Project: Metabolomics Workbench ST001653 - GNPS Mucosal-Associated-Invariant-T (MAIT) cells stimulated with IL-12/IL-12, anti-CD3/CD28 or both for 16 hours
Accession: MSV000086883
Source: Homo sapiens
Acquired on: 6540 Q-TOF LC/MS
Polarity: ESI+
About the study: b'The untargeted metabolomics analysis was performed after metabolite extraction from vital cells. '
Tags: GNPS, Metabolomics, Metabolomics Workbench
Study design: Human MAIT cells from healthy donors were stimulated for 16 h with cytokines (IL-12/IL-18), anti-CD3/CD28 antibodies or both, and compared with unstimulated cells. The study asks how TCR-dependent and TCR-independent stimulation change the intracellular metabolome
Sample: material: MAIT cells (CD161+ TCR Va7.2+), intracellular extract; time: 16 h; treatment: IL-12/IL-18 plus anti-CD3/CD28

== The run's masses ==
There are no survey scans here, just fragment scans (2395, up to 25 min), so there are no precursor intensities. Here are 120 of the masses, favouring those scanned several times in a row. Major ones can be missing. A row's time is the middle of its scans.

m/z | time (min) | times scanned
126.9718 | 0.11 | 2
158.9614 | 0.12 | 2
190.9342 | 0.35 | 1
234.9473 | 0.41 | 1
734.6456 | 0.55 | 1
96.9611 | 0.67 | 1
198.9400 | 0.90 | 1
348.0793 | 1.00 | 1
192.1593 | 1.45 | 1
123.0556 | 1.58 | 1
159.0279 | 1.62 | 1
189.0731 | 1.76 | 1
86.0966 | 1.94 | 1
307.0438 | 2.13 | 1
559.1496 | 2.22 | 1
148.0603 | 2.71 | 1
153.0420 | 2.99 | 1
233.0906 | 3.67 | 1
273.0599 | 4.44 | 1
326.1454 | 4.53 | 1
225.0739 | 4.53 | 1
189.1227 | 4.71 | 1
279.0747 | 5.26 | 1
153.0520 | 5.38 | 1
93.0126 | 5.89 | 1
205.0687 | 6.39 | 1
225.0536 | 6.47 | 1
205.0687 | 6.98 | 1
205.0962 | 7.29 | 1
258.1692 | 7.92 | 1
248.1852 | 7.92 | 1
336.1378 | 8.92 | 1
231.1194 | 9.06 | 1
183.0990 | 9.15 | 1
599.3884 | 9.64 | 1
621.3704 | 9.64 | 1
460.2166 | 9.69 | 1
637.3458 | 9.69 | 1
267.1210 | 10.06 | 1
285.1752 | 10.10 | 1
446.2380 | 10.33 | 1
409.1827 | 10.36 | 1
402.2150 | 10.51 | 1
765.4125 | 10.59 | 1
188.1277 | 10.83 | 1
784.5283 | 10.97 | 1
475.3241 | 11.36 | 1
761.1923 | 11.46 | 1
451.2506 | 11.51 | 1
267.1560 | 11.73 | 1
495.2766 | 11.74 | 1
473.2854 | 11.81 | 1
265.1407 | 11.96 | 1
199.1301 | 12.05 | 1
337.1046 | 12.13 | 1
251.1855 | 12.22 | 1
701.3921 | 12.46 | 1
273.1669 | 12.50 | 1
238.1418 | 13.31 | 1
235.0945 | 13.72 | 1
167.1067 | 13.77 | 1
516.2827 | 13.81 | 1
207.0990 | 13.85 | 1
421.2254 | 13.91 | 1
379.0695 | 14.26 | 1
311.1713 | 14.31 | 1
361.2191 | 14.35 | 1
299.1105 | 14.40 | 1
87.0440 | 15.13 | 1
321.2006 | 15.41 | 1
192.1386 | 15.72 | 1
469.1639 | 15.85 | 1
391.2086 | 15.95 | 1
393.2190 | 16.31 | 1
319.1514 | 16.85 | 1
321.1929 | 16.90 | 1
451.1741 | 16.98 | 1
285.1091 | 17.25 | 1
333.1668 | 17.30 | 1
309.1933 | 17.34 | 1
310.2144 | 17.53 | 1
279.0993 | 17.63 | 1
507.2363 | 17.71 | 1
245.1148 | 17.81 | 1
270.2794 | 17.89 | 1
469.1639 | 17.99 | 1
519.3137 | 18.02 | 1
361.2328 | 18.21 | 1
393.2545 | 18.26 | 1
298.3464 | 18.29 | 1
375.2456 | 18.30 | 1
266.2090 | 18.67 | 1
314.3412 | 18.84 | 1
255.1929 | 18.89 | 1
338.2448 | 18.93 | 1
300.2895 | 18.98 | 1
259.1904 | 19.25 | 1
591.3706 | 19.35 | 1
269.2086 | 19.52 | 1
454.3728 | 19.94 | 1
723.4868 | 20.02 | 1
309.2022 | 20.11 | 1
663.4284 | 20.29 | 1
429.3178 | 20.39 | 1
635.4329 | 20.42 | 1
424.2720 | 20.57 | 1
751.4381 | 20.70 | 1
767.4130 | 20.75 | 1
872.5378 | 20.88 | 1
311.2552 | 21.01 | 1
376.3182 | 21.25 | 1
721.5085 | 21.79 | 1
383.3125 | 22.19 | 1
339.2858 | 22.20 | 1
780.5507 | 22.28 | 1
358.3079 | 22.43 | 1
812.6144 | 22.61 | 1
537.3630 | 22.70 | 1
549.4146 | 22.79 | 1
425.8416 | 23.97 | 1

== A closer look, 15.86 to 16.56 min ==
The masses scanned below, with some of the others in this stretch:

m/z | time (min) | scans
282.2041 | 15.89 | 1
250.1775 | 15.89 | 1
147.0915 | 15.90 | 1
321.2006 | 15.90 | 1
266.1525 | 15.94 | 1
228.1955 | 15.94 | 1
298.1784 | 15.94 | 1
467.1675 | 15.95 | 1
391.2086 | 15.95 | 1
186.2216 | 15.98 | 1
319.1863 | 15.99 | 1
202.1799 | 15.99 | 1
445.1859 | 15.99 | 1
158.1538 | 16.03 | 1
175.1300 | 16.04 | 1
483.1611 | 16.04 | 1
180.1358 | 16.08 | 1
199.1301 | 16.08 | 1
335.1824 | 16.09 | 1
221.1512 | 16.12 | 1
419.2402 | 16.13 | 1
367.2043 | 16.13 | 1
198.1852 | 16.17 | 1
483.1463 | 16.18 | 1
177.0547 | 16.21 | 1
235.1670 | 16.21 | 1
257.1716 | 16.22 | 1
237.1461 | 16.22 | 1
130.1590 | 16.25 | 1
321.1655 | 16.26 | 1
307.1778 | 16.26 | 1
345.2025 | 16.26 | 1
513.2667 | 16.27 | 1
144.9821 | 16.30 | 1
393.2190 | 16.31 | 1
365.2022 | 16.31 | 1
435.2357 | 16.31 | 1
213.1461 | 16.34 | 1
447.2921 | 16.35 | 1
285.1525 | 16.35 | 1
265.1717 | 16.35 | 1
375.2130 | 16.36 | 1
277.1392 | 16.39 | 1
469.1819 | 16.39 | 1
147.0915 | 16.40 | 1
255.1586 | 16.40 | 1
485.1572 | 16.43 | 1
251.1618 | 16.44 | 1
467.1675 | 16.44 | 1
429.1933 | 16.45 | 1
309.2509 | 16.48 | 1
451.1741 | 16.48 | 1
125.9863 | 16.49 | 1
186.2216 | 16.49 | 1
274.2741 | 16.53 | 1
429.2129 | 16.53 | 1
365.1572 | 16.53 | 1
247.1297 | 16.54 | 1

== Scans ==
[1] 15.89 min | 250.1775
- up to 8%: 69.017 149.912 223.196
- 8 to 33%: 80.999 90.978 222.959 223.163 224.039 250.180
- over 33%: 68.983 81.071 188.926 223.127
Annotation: Ion formula C13H25NNaO2+; adduct and structure open. This ion alone may not settle the call.

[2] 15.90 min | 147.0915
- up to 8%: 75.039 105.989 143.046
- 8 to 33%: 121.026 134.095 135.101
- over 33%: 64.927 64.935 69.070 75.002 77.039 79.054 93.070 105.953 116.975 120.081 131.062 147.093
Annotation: Ion formula probably C9H11N2+. Much of the strong signal is not assigned to this ion.

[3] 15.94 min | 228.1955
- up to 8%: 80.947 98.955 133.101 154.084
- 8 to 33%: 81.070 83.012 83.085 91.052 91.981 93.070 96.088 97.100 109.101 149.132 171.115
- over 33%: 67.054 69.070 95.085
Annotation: Ion formula C13H26NO2+; adduct and structure open.
Fragment ions:
  m/z 67.054 C5H7+
  m/z 69.070 C5H9+
  m/z 81.070 C6H9+
  m/z 83.012 C4H3O2+
  m/z 83.085 C6H11+
  m/z 93.070 C7H9+
  m/z 95.085 C7H11+
  m/z 109.101 C8H13+
  m/z 133.101 C10H13+
  m/z 149.132 C11H17+

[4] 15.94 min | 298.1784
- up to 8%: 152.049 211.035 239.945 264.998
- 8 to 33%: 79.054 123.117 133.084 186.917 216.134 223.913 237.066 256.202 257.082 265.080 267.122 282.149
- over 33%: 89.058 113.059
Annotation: By mass alone: 123.117 C9H15+, 79.054 C6H7+. Formula: undetermined. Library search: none.

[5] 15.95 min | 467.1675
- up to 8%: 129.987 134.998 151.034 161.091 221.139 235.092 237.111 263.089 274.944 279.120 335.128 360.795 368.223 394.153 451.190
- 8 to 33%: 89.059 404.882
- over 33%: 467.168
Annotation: Ion formula probably C24H28NaO8+.

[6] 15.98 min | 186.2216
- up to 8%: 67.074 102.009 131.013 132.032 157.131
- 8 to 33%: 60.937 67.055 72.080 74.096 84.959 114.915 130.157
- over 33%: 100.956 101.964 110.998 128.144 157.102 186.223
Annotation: Ion formula C12H28N+; adduct and structure open. Much of the strong signal is not assigned to this ion.

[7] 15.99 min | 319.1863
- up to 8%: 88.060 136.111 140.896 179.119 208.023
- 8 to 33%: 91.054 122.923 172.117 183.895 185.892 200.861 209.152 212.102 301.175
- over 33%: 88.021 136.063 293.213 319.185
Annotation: Losses from the precursor: H2O to 301.175. By mass alone: 91.054 C7H7+. Commonly read as 91.054 (benzyl or tropylium), though other structures fit. Formula: undetermined. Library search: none.

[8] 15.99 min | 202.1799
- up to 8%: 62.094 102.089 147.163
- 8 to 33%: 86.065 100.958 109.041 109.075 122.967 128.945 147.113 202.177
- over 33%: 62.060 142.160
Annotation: Ion formula C11H24NO2+; adduct and structure open.
Fragment ions:
  m/z 62.060 C2H8NO+
  m/z 142.160 C9H20N+
Possible structures for C11H23NO2 [M+H]+ (probability):
  0.18 4-Hydroxy-1-(2-hydroxyethyl)-2,2,6,6-tetramethylpiperidine, CC1(C)CC(O)CC(C)(C)N1CCO
  0.08 N-(2-hydroxyethyl)nonanamide, CCCCCCCCC(=O)NCCO
  0.06 N-(2-hydroxyethyl)-7-methyloctanamide, CC(C)CCCCCC(=O)NCCO
  0.68 not listed

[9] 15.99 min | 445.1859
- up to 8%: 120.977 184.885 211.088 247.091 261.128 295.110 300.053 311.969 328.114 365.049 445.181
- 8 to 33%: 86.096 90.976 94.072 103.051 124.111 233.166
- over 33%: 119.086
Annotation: By mass alone: 124.111 C8H14N+, 119.086 C9H11+, 86.096 C5H12N+. Formula: undetermined. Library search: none.

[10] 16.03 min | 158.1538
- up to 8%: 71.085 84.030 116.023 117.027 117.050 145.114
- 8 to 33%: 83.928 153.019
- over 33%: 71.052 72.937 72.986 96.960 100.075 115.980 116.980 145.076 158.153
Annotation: Ion formula C9H20NO+; adduct and structure open. This scan alone may not settle the call. Much of the strong signal is not assigned to this ion.

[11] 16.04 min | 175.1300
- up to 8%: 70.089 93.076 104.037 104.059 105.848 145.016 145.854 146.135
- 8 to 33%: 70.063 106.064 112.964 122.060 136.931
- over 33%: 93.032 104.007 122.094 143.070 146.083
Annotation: Formula: undetermined. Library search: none.

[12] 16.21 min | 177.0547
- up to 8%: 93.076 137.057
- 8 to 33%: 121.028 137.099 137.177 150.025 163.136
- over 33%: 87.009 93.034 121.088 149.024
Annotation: C10H9O3+; most likely C10H8O3 as [M+H]+. No structure assigned.
Fragment ions:
  m/z 93.034 C6H5O+
  m/z 121.028 C7H5O2+
  m/z 149.024 C8H5O3+
Possible structures (probability):
  0.18 Monoethyl phthalate, CCOC(=O)c1ccccc1C(=O)O as [M+H-H2O]+
  0.03 3-methylchromene-2,4-dione, CC1C(=O)Oc2ccccc2C1=O as [M+H]+
  0.79 not listed

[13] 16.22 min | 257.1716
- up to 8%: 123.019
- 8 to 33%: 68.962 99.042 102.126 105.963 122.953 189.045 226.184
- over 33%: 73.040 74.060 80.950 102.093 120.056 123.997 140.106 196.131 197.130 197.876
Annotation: Formula: undetermined. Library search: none.

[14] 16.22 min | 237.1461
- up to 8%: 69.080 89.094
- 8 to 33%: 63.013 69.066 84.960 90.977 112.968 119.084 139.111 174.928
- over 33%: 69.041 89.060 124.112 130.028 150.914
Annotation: By mass alone: 89.060 C4H9O2+. Commonly read as 89.060 (polyethylene glycol unit), though other structures fit. Formula: undetermined. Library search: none.

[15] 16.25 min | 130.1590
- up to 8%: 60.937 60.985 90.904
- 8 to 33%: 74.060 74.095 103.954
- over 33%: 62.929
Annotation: Ion formula probably C8H20N+. Much of the strong signal is not assigned to this ion.

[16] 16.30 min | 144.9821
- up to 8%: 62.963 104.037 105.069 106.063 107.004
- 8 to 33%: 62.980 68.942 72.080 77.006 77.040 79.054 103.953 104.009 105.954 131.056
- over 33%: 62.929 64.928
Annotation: Reads as inorganic or metal-containing ion.

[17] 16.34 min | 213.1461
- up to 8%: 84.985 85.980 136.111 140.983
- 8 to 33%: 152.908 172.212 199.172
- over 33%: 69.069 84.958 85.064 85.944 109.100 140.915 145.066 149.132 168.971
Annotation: By mass alone: 149.132 C11H17+, 69.069 C5H9+. Formula: undetermined. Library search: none.

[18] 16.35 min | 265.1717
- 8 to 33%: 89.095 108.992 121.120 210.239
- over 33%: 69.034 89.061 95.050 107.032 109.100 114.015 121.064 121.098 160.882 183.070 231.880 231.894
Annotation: Formula: undetermined. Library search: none.

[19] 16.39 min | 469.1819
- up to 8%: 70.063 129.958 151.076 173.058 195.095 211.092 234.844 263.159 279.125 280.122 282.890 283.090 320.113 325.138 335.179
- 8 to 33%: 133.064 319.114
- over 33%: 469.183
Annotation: Ion formula probably C24H30NaO8+. This scan alone may not settle the call.
Fragment ions:
  m/z 133.064 C9H9O+
  m/z 151.076 C9H11O2+
  m/z 319.114 C15H20NaO6+
  m/z 469.183 C24H30NaO8+ precursor

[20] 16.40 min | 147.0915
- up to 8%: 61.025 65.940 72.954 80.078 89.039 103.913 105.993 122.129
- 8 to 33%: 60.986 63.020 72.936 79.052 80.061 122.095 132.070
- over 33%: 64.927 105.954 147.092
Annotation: Ion formula probably C9H11N2+. This scan alone may not settle the call. Much of the strong signal is not assigned to this ion.

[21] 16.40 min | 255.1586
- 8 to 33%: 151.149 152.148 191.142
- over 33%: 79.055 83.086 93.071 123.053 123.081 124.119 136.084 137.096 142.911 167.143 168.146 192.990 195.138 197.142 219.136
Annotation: Ion formula probably C14H23O4+.

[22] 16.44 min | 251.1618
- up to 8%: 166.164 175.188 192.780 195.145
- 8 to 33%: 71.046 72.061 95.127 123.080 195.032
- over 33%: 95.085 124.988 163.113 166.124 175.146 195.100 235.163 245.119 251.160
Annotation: Losses from the precursor: C4H8 to 195.100. By mass alone: 95.085 C7H11+. Formula: undetermined. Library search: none.

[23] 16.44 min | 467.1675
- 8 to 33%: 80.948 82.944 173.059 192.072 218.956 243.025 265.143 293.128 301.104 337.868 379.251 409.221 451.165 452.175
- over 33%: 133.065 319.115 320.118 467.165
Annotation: Ion formula probably C24H28NaO8+.
Fragment ions:
  m/z 133.065 C9H9O+
  m/z 173.059 C11H9O2+
  m/z 265.143 C15H21O4+
  m/z 301.104 C15H18NaO5+
  m/z 319.115 C15H20NaO6+
  m/z 467.165 C24H28NaO8+ precursor

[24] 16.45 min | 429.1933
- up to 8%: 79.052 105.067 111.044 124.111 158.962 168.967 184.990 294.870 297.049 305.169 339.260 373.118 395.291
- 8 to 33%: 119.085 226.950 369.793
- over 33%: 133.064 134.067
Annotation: Ion formula probably C24H29O7+.
Fragment ions:
  m/z 111.044 C6H7O2+
  m/z 119.085 C9H11+
  m/z 133.064 C9H9O+

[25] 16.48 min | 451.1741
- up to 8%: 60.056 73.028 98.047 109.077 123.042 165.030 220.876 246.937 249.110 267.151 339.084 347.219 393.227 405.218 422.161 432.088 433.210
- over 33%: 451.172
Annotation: By mass alone: 109.077 C6H9N2+, 73.028 C3H5O2+. Formula: undetermined. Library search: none.

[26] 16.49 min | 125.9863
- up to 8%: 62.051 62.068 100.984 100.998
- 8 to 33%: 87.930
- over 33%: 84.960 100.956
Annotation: Reads as inorganic or metal-containing ion.

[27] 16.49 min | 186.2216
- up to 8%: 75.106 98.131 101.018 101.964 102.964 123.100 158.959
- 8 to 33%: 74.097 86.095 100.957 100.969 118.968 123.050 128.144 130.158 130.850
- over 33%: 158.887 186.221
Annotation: Ion formula C12H28N+; adduct and structure open.

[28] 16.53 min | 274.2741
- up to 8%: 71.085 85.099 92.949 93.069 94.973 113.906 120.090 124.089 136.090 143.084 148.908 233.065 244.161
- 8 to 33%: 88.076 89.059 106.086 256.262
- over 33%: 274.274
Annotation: Ion formula C16H36NO2+; adduct and structure open.
Fragment ions:
  m/z 71.085 C5H11+
  m/z 88.076 C4H10NO+
  m/z 93.069 C7H9+
  m/z 106.086 C4H12NO2+
  m/z 256.262 C16H34NO+
  m/z 274.274 C16H36NO2+ precursor

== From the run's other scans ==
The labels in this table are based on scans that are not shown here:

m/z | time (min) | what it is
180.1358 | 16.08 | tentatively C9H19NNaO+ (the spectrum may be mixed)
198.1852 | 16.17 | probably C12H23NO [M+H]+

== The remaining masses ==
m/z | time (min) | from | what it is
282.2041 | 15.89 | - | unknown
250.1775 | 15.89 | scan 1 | probably C13H25NNaO2+
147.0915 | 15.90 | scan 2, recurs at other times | tentatively C9H11N2+ (the spectrum may be mixed) (perhaps background, or a peak's tail)
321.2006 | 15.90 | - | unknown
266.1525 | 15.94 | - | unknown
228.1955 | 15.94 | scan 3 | C13H26NO2+
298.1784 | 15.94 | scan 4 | unknown
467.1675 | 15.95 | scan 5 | tentatively C24H28NaO8+
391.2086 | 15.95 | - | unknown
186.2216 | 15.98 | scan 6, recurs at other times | probably C12H28N+ (the spectrum may be mixed) (perhaps background, or a peak's tail)
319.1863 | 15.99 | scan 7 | unknown
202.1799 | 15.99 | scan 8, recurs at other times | C11H24NO2+ (perhaps background, or a peak's tail)
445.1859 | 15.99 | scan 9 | unknown
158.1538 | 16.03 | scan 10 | probably C9H20NO+ (the spectrum may be mixed)
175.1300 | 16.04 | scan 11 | unknown
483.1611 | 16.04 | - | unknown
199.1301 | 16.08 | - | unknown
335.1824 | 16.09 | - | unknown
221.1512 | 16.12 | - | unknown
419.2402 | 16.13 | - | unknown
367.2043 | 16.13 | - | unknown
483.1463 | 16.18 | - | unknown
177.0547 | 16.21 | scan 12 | probably C10H8O3 [M+H]+
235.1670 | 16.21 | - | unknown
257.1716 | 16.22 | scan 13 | unknown
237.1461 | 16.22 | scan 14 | unknown
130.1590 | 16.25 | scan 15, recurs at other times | tentatively C8H20N+ (the spectrum may be mixed) (perhaps background, or a peak's tail)
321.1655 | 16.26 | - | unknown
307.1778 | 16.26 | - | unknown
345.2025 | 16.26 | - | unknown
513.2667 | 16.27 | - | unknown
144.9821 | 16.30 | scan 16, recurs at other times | probably an inorganic or metal-containing ion (perhaps background, or a peak's tail)
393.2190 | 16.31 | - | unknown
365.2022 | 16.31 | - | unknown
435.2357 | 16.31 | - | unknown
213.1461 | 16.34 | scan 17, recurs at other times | unknown (perhaps background, or a peak's tail)
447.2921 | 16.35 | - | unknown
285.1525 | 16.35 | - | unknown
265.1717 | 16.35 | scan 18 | unknown
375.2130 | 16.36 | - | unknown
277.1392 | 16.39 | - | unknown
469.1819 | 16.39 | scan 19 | tentatively C24H30NaO8+
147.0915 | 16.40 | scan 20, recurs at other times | tentatively C9H11N2+ (the spectrum may be mixed) (perhaps background, or a peak's tail)
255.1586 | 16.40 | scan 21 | tentatively C14H23O4+
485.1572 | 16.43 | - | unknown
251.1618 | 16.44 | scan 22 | unknown
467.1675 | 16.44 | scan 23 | tentatively C24H28NaO8+
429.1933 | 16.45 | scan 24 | tentatively C24H29O7+
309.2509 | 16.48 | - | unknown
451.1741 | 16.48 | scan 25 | unknown
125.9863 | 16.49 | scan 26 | probably an inorganic or metal-containing ion
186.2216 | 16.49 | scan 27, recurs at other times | probably C12H28N+ (perhaps background, or a peak's tail)
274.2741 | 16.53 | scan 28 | C16H36NO2+
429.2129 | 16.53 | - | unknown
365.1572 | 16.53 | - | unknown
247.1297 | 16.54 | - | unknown